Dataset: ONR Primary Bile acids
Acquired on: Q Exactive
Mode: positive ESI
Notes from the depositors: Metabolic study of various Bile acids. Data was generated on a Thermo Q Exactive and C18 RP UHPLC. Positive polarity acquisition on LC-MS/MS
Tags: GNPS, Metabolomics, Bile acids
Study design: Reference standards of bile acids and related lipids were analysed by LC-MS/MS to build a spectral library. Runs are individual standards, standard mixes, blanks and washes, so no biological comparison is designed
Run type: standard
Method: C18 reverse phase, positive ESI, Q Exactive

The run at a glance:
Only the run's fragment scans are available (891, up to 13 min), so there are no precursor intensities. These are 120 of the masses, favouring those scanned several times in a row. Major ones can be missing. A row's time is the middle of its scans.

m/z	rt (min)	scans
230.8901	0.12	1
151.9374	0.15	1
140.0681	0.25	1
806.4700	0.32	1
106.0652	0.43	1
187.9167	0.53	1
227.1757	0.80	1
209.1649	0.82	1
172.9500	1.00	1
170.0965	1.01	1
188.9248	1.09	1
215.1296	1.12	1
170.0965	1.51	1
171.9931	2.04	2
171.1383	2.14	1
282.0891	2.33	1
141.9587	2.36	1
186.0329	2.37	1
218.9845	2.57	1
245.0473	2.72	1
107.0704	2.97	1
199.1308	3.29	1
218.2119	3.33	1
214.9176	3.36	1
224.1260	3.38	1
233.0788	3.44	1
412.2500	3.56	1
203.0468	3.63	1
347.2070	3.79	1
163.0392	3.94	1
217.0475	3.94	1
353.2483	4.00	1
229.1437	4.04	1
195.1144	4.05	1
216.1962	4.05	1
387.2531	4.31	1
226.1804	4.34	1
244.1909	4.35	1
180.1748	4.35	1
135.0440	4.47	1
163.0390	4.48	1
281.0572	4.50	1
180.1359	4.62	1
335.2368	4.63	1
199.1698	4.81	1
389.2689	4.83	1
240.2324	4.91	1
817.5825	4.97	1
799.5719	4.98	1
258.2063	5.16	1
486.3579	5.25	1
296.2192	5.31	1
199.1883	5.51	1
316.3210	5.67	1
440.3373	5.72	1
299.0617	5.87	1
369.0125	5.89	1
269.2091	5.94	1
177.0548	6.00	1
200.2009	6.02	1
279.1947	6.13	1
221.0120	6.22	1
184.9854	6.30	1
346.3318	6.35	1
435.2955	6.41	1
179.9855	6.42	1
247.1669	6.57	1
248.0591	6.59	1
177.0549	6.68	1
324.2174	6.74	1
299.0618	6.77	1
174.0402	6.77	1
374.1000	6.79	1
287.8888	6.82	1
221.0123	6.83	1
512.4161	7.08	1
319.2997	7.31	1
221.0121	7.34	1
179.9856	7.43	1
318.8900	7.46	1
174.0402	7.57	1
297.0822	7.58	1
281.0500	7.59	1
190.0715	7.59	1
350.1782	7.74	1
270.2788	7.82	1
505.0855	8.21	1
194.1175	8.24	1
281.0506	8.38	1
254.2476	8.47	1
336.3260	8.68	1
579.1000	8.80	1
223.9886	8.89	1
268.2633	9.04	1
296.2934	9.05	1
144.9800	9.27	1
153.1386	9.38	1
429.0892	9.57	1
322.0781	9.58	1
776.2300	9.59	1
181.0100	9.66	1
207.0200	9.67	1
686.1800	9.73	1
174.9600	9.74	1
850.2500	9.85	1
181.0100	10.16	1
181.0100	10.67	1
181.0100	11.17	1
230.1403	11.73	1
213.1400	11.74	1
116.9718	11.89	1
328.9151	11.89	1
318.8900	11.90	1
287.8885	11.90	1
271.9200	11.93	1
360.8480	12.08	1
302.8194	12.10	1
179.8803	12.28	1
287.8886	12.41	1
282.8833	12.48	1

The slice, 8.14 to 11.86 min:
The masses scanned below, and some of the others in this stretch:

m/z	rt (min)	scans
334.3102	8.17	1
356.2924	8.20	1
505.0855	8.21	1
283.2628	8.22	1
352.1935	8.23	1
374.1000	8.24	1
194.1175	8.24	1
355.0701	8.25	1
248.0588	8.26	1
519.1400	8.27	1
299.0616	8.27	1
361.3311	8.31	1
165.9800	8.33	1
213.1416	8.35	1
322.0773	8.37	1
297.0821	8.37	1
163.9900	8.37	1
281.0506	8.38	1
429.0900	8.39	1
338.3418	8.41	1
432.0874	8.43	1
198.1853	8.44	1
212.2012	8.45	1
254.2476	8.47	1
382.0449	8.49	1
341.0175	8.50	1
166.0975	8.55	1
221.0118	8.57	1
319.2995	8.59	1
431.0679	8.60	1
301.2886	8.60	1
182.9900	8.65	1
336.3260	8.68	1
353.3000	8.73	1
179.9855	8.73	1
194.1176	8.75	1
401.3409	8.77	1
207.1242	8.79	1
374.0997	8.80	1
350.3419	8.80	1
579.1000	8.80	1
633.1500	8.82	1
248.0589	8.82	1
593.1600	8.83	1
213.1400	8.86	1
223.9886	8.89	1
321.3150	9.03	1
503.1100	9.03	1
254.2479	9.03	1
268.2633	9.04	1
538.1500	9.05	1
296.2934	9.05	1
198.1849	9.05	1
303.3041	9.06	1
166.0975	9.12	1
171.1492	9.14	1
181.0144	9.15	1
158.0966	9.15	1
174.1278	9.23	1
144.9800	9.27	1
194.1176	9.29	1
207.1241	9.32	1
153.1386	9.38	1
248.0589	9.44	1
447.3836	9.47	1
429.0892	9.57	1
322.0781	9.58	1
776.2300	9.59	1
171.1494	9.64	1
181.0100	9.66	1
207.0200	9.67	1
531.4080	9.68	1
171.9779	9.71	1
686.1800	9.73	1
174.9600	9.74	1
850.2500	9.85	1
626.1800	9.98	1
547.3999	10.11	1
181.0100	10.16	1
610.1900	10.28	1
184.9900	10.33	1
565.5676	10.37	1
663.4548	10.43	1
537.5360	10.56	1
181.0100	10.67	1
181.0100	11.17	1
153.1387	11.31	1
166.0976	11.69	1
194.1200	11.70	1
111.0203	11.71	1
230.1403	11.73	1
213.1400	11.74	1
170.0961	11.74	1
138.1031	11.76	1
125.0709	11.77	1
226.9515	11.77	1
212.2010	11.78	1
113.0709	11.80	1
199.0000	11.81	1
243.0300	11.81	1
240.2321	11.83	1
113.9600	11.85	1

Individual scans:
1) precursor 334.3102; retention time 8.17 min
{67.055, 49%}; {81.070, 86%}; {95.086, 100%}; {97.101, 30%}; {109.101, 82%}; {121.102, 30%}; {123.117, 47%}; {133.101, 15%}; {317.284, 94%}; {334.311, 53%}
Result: The ion is C22H40NO+. Confidence 1.00.
Peaks:
- 67.055 C5H7+
- 81.070 C6H9+
- 95.086 C7H11+
- 97.101 C7H13+
- 109.101 C8H13+
- 121.102 C9H13+
- 123.117 C9H15+
- 133.101 C10H13+
- 317.284 C22H37O+ loss of NH3
- 334.311 C22H40NO+ (precursor)

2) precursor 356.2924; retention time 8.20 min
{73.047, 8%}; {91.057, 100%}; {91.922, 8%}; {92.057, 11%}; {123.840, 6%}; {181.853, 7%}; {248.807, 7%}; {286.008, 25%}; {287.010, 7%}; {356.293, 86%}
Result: The ion is C22H39NNaO+. Another ion of the same compound would help confirm this. Much of the strong signal is not assigned to this ion.

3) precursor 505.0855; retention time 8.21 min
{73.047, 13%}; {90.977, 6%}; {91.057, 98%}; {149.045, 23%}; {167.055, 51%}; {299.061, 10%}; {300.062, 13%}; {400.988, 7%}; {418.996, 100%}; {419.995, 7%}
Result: Likely siloxane background ion. A better scan would help confirm this. Confidence 0.93.

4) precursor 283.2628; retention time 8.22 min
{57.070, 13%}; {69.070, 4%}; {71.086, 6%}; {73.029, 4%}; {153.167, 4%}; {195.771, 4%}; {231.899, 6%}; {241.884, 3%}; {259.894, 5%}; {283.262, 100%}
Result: Ion formula probably C18H35O2+. Confidence 0.90.
Peaks:
- 57.070 C4H9+
- 69.070 C5H9+
- 71.086 C5H11+
- 73.029 C3H5O2+
- 283.262 C18H35O2+ (precursor)

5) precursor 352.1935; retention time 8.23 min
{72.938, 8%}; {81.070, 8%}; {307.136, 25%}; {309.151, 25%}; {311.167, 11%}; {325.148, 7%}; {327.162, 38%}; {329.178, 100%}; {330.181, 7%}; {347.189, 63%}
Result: Neutral losses: C2H7N to 307.136.

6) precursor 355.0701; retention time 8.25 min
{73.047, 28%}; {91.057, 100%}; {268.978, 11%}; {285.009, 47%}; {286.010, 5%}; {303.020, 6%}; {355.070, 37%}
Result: Likely siloxane background ion. Confidence 0.95.

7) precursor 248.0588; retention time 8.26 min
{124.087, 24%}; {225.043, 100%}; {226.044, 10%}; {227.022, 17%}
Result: Likely siloxane background ion. Confidence 0.95.

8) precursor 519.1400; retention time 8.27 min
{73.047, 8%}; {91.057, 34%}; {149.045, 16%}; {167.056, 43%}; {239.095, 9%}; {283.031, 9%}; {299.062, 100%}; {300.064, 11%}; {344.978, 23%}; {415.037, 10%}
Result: Likely siloxane background ion. Confidence 0.95.

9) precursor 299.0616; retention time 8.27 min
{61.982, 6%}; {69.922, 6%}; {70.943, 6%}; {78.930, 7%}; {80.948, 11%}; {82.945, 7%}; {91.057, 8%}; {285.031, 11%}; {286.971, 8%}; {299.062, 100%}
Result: Likely inorganic or metal-containing ion. Confidence 0.65.

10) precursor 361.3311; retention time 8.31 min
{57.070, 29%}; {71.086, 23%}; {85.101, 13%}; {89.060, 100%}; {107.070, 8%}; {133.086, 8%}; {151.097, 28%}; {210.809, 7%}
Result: Tentatively 2-[2-(2-pentadecoxyethoxy)ethoxy]ethanol, CCCCCCCCCCCCCCCOCCOCCOCCO or a related isomer (C21H44O4, [M+H]+). Confidence 0.67. Likely class: Organooxygen compounds.
Peaks:
- 57.070 C4H9+
- 71.086 C5H11+
- 85.101 C6H13+
- 107.070 C4H11O3+
- 151.097 C6H15O4+

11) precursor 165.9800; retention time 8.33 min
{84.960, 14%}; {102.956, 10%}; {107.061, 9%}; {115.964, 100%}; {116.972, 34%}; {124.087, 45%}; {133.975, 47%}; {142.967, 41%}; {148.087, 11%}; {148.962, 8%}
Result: Likely inorganic or metal-containing ion. Confidence 0.80.

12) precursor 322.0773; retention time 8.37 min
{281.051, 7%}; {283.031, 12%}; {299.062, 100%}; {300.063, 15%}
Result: Likely siloxane background ion. Confidence 0.95.

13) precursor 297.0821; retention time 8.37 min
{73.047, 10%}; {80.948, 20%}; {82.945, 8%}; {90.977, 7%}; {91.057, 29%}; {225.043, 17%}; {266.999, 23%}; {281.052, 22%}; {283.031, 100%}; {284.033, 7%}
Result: Likely iron adduct ion: FeC10H25O4S+. Confidence 0.68.

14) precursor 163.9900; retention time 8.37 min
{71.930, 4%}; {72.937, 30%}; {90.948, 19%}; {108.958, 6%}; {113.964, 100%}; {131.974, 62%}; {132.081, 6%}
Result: Likely inorganic or metal-containing ion. Confidence 0.80.

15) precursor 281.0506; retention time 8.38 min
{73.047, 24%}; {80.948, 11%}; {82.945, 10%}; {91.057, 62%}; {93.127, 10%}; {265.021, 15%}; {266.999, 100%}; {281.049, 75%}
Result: Likely siloxane background ion. Confidence 0.95.

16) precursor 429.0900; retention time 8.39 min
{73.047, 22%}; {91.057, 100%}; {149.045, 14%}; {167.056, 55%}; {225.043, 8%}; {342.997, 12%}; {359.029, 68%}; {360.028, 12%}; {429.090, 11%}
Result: Likely siloxane background ion. Confidence 0.95.

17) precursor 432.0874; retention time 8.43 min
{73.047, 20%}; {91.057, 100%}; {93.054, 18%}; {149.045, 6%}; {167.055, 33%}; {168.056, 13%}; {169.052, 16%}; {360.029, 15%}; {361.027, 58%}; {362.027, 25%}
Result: Tentative formulas, best first: C19H18N3O7S+ 0.13.

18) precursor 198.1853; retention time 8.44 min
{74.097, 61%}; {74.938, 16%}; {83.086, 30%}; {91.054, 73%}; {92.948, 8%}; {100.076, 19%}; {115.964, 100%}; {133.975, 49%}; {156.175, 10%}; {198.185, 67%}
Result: C12H24NO+; most likely C12H23NO as [M+H]+. No structure assigned. A better scan would help confirm this. Confidence 0.83.
Chance of each structure for C12H23NO [M+H]+:
- 0.38 Azacyclotridecan-2-one, O=C1CCCCCCCCCCCN1
- 0.04 2-cyclohexyl-N,N-diethylacetamide, CCN(CC)C(=O)CC1CCCCC1
- 0.58 not listed
Peaks:
- 74.097 C4H12N+
- 83.086 C6H11+
- 91.054 C7H7+
- 100.076 C5H10NO+ loss of C7H14
- 156.175 C10H22N+ loss of C2H2O
- 198.185 C12H24NO+ (precursor)

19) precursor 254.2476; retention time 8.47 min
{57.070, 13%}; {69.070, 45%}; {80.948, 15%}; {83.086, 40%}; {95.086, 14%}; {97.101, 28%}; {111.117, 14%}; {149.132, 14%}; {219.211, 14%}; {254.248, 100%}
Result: The ion is C16H32NO+. Confidence 1.00.
Peaks:
- 57.070 C4H9+
- 69.070 C5H9+
- 83.086 C6H11+
- 95.086 C7H11+
- 97.101 C7H13+
- 111.117 C8H15+
- 219.211 C16H27+ loss of H2O + NH3
- 254.248 C16H32NO+ (precursor)

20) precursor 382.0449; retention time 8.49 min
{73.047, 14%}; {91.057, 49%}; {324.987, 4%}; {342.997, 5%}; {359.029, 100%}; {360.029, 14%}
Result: Likely siloxane background ion. Confidence 0.95.

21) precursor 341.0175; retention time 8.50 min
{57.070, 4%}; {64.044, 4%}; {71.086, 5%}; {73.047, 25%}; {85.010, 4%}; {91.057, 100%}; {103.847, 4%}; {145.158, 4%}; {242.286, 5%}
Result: Likely metal adduct ion. Confidence 0.82.

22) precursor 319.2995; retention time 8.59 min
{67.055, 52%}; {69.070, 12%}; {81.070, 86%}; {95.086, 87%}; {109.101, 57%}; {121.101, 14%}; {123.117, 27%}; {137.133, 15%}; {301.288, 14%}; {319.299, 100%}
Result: The ion is C22H39O+. Confidence 1.00.
Peaks:
- 67.055 C5H7+
- 69.070 C5H9+
- 81.070 C6H9+
- 95.086 C7H11+
- 109.101 C8H13+
- 121.101 C9H13+
- 123.117 C9H15+
- 137.133 C10H17+
- 301.288 C22H37+ loss of H2O
- 319.299 C22H39O+ (precursor)

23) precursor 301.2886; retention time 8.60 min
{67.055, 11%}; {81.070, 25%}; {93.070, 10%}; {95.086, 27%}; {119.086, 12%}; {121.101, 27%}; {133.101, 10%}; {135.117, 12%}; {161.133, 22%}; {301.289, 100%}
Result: Ion formula probably C22H37+. Another ion of the same compound would help confirm this. Confidence 0.75.
Peaks:
- 67.055 C5H7+
- 81.070 C6H9+
- 93.070 C7H9+
- 95.086 C7H11+
- 119.086 C9H11+
- 121.101 C9H13+
- 133.101 C10H13+
- 135.117 C10H15+
- 161.133 C12H17+
- 301.289 C22H37+ (precursor)

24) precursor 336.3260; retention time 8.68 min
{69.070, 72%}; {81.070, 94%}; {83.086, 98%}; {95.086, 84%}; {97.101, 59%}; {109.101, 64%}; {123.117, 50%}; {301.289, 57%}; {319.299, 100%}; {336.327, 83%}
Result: Tentatively the lipid FA 22:2 amide (C22H41NO, [M+H]+). Confidence 0.61.
Peaks:
- 69.070 C5H9+
- 81.070 C6H9+
- 83.086 C6H11+
- 95.086 C7H11+
- 97.101 C7H13+
- 109.101 C8H13+
- 123.117 C9H15+
- 301.289 C22H37+ loss of H2O + NH3
- 319.299 C22H39O+ loss of NH3
- 336.327 C22H42NO+ (precursor)

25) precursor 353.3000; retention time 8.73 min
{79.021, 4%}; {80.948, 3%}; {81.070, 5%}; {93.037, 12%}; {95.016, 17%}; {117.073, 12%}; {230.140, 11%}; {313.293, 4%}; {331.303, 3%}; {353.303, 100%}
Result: Unassigned.

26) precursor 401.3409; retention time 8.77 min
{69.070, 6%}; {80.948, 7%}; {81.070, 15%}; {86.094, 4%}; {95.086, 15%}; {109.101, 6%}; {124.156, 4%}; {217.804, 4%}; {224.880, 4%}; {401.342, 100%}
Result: Tentatively 7-Oxocholesterol, CC(C)CCCC(C)C1CCC2C3C(=O)C=C4CC(O)CCC4(C)C3CCC12C or a related isomer (C27H44O2, [M+H]+). Confidence 0.53. Likely class: Steroids and steroid derivatives.
Chance of each structure for C27H44O2 [M+H]+:
- 0.47 7-Oxocholesterol, CC(C)CCCC(C)C1CCC2C3C(=O)C=C4CC(O)CCC4(C)C3CCC12C
- 0.08 CC(C)CCCC(C)C1CCC2C3C(C=O)=C4CC(O)CCC4(C)C3CCC12C
- 0.06 CC(C)CCCC(C)C1CCC2C3CCC4CC(=O)C(=O)CC4(C)C3CCC12C
- 0.04 CC(C)CCCC(C)C1CCC2C3CCC4CC(=O)CCC4(C)C3C(=O)CC12C
- 0.35 not listed
Peaks:
- 69.070 C5H9+
- 81.070 C6H9+
- 95.086 C7H11+
- 109.101 C8H13+
- 401.342 C27H45O2+ (precursor)

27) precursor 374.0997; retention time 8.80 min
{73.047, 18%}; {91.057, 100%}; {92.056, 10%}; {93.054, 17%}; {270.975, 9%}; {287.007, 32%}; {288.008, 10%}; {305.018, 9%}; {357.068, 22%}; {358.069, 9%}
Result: Tentative formulas, best first: C18H20N3O2S2+ 0.28.

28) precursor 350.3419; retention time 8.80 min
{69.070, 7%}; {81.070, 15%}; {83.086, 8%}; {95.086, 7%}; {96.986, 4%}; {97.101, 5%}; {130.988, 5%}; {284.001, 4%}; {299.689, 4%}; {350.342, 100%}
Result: The ion is C23H44NO+. Confidence 0.98.
Peaks:
- 69.070 C5H9+
- 81.070 C6H9+
- 83.086 C6H11+
- 95.086 C7H11+
- 97.101 C7H13+
- 350.342 C23H44NO+ (precursor)

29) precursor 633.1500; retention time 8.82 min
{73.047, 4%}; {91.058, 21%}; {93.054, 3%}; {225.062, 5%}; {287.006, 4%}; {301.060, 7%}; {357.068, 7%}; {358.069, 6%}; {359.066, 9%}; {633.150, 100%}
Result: Unknown.

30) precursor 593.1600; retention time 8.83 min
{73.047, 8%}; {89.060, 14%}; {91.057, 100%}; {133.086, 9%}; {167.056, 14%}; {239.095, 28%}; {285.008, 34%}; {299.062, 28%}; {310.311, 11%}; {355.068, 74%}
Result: Likely siloxane background ion. Confidence 0.95.

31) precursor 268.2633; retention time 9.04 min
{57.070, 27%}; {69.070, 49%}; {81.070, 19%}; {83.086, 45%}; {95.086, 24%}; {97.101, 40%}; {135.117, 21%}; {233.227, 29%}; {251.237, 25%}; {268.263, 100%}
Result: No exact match. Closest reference: FA 18:1 amide ([M+H]+ 282.2791), shifted by -14.0157 (-CH2). Likely C17H33NO, observed as [M+H]+. Probably one CH2 fewer (demethylated form or lower homolog); the site is not known. The scaffold is a hypothesis.
Peaks:
- 57.070 C4H9+
- 69.070 C5H9+
- 81.070 C6H9+
- 83.086 C6H11+
- 95.086 C7H11+
- 97.101 C7H13+
- 135.117 C10H15+
- 233.227 C17H29+ loss of H2O + NH3
- 251.237 C17H31O+ loss of NH3
- 268.263 C17H34NO+ (precursor)

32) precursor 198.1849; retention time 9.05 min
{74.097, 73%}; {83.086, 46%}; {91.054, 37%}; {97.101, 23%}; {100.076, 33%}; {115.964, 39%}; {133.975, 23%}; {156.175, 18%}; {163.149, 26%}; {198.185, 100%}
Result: The ion is C12H24NO+. Confidence 0.99.
Peaks:
- 74.097 C4H12N+
- 83.086 C6H11+
- 91.054 C7H7+
- 97.101 C7H13+
- 100.076 C5H10NO+ loss of C7H14
- 156.175 C10H22N+ loss of C2H2O
- 163.149 C12H19+ loss of H2O + NH3
- 198.185 C12H24NO+ (precursor)

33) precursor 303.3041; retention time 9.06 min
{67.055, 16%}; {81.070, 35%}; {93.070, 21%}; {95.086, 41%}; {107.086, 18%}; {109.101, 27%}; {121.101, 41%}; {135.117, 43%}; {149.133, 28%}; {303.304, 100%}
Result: The ion is C22H39+. Confidence 0.98.
Chance of each structure for C22H40O [M+H-H2O]+:
- 0.05 2-ethyl-3-[(2Z,5Z)-octadeca-2,5-dienyl]oxirane, CCCCCCCCCCCCC=CCC=CCC1OC1CC
- 0.03 CCC=CCC=CCC=CC(O)CCCCCCCCCCC (in silico)
- 0.03 2-dodecyl-3-[(2Z,5Z)-octa-2,5-dienyl]oxirane, CCC=CCC=CCC1OC1CCCCCCCCCCCC
- 0.89 not listed
Peaks:
- 67.055 C5H7+
- 81.070 C6H9+
- 93.070 C7H9+
- 95.086 C7H11+
- 107.086 C8H11+
- 109.101 C8H13+
- 121.101 C9H13+
- 135.117 C10H15+
- 149.133 C11H17+
- 303.304 C22H39+ (precursor)

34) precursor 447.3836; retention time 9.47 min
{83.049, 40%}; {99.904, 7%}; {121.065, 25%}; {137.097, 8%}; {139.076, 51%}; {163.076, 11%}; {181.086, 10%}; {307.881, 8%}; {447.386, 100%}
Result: C29H51O3+; most likely C29H50O3 as [M+H]+. No structure assigned. Confidence 0.95.
Chance of each structure for C29H50O3 [M+H]+:
- 0.18 CC1=C(C)C(=O)C2(CCC(C)CCCC(C)CCCC(C)CCCC(C)C)OC2(C)C1=O
- 0.12 CC1=C(C)C2=C(CCC(C)(CCCC(C)CCCC(C)CCCC(C)C)O2)C(C)(O)C1=O
- 0.07 CC1=C(C)C(C)(O)C(=O)C2=C1OC(C)(CCCC(C)CCCC(C)CCCC(C)C)CC2
- 0.63 not listed
Peaks:
- 83.049 C5H7O+
- 121.065 C8H9O+
- 137.097 C9H13O+
- 139.076 C8H11O2+
- 163.076 C10H11O2+
- 181.086 C10H13O3+
- 447.386 C29H51O3+ (precursor)

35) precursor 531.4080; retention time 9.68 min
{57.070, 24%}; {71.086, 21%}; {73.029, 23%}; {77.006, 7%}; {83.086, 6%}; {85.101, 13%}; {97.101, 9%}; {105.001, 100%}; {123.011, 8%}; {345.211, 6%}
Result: [M+H]+ of C30H58O5S; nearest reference CCCCCCCCCCCCOC(=O)CCSCCC(=O)OCCCCCCC(O)CCCCC, or a close isomer. Branching and double-bond position are not determined by this spectrum.
Peaks:
- 71.086 C5H11+
- 73.029 C3H5O2+
- 77.006 C2H5OS+
- 83.086 C6H11+
- 85.101 C6H13+
- 97.101 C7H13+
- 105.001 C3H5O2S+
- 123.011 C3H7O3S+
- 345.211 C18H33O4S+

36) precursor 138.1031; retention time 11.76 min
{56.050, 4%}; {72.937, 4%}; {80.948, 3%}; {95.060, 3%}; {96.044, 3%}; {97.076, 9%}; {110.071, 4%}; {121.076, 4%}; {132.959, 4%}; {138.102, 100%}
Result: The ion is C7H12N3+. Confidence 0.99.
Peaks:
- 56.050 C3H6N+ loss of C4H6N2
- 95.060 C5H7N2+ loss of C2H5N
- 97.076 C5H9N2+ loss of C2H3N
- 110.071 C5H8N3+ loss of C2H4
- 121.076 C7H9N2+ loss of NH3
- 138.102 C7H12N3+ (precursor)

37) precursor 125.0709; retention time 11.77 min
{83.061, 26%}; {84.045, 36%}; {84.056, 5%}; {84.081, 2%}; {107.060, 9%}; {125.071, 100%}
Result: The ion is C6H9N2O+. Confidence 1.00.
Peaks:
- 83.061 C4H7N2+ loss of C2H2O
- 84.045 C4H6NO+ loss of C2H3N
- 107.060 C6H7N2+ loss of H2O
- 125.071 C6H9N2O+ (precursor)

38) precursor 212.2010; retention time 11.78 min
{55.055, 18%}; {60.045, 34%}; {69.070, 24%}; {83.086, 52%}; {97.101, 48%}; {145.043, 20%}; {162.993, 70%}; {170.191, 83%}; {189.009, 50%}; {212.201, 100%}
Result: The ion is C13H26NO+. Confidence 1.00.
Peaks:
- 55.055 C4H7+
- 60.045 C2H6NO+
- 69.070 C5H9+
- 83.086 C6H11+
- 97.101 C7H13+
- 170.191 C11H24N+ loss of C2H2O
- 212.201 C13H26NO+ (precursor)

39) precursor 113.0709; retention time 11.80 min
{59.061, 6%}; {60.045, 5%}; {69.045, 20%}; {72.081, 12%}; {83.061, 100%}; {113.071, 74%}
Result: The ion is C5H9N2O+. Confidence 1.00.
Chance of each structure for C5H8N2O [M+H]+:
- 0.14 OCCn1ccnc1
- 0.86 not listed
Peaks:
- 59.061 C2H7N2+ loss of C3H2O
- 60.045 C2H6NO+ loss of C3H3N
- 69.045 C3H5N2+ loss of C2H4O
- 83.061 C4H7N2+ loss of CH2O
- 113.071 C5H9N2O+ (precursor)

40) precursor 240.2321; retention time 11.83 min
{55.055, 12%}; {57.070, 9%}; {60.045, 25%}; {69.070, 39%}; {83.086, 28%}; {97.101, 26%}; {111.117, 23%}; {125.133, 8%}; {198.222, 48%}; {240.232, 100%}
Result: The ion is C15H30NO+. Confidence 1.00.
Peaks:
- 55.055 C4H7+
- 57.070 C4H9+
- 60.045 C2H6NO+
- 69.070 C5H9+
- 83.086 C6H11+
- 97.101 C7H13+
- 111.117 C8H15+
- 125.133 C9H17+
- 198.222 C13H28N+ loss of C2H2O
- 240.232 C15H30NO+ (precursor)

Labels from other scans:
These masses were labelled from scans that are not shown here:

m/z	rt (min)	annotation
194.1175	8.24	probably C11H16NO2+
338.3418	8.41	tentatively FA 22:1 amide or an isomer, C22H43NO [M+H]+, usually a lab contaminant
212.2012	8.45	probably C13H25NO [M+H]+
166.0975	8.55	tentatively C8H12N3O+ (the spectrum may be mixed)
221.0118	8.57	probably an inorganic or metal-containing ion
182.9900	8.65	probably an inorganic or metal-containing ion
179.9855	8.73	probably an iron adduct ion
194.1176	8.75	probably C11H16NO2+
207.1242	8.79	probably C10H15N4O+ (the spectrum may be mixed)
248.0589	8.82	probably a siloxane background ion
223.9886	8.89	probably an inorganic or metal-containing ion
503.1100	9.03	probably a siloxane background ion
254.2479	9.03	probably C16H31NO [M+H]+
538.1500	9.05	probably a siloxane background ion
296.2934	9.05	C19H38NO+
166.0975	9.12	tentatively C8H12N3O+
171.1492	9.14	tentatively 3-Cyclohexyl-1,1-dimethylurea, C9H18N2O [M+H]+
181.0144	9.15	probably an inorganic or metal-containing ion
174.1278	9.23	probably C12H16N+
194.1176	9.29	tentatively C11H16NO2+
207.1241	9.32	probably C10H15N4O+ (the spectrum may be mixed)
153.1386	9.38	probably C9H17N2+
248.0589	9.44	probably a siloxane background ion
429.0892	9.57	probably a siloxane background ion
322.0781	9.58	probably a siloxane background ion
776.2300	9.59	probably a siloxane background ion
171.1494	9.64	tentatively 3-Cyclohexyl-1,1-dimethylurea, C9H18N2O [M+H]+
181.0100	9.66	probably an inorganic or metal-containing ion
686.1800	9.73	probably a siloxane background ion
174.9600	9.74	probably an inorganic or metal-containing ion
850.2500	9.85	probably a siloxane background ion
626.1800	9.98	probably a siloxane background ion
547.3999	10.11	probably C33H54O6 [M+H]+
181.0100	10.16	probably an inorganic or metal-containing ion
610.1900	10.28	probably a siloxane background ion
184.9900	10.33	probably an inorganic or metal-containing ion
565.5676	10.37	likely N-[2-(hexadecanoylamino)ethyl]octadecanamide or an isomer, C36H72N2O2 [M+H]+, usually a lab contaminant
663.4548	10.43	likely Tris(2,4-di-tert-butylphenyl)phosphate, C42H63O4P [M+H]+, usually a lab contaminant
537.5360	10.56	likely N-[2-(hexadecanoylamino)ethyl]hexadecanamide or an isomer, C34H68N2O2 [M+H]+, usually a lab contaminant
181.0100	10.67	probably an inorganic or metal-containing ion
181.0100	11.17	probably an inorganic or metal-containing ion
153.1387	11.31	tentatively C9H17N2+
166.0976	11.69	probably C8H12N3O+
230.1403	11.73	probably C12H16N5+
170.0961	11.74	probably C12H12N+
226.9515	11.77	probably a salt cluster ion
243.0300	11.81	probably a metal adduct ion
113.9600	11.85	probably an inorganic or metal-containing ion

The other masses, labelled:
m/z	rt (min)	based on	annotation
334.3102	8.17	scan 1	C22H40NO+
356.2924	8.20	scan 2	probably C22H39NNaO+ (the spectrum may be mixed)
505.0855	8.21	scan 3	probably a siloxane background ion
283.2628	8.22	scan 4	tentatively C18H35O2+
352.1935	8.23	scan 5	unassigned
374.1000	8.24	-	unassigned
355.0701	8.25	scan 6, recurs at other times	probably a siloxane background ion (perhaps background, or a peak's tail)
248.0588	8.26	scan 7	probably a siloxane background ion
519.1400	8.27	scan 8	probably a siloxane background ion
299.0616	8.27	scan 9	probably an inorganic or metal-containing ion
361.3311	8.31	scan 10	tentatively 2-[2-(2-pentadecoxyethoxy)ethoxy]ethanol or an isomer, C21H44O4 [M+H]+, usually a lab contaminant
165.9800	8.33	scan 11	probably an inorganic or metal-containing ion
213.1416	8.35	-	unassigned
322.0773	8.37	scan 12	probably a siloxane background ion
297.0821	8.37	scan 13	probably an iron adduct ion
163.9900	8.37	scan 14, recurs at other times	probably an inorganic or metal-containing ion (perhaps background, or a peak's tail)
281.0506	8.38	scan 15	probably a siloxane background ion
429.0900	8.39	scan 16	probably a siloxane background ion
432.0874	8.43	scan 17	unassigned
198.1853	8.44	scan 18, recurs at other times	probably C12H23NO [M+H]+ (perhaps background, or a peak's tail)
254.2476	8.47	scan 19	C16H32NO+
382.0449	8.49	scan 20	probably a siloxane background ion
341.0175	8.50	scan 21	probably a metal adduct ion
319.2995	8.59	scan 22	C22H39O+
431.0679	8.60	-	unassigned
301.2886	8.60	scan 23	tentatively C22H37+
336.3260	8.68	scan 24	tentatively FA 22:2 amide, C22H41NO [M+H]+, usually a lab contaminant
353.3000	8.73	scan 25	unassigned
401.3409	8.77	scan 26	tentatively 7-Oxocholesterol or an isomer, C27H44O2 [M+H]+
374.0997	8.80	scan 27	unassigned
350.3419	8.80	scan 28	C23H44NO+
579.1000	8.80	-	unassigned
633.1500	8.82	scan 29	unassigned
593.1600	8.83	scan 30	probably a siloxane background ion
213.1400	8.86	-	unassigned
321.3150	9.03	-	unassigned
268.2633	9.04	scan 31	probably C17H33NO [M+H]+
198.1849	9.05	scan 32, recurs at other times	C12H24NO+ (perhaps background, or a peak's tail)
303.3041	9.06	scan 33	C22H39+
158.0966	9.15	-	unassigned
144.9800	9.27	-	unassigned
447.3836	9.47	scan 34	probably C29H50O3 [M+H]+
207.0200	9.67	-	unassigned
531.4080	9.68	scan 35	tentatively CCCCCCCCCCCCOC(=O)CCSCCC(=O)OCCCCCCC(O)CCCCC or an isomer, C30H58O5S [M+H]+, usually a lab contaminant
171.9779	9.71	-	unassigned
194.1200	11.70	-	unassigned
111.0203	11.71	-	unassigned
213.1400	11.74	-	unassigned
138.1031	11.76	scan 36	C7H12N3+
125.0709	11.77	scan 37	C6H9N2O+
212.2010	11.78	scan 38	C13H26NO+
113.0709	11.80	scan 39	C5H9N2O+
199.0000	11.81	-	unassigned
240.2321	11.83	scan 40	C15H30NO+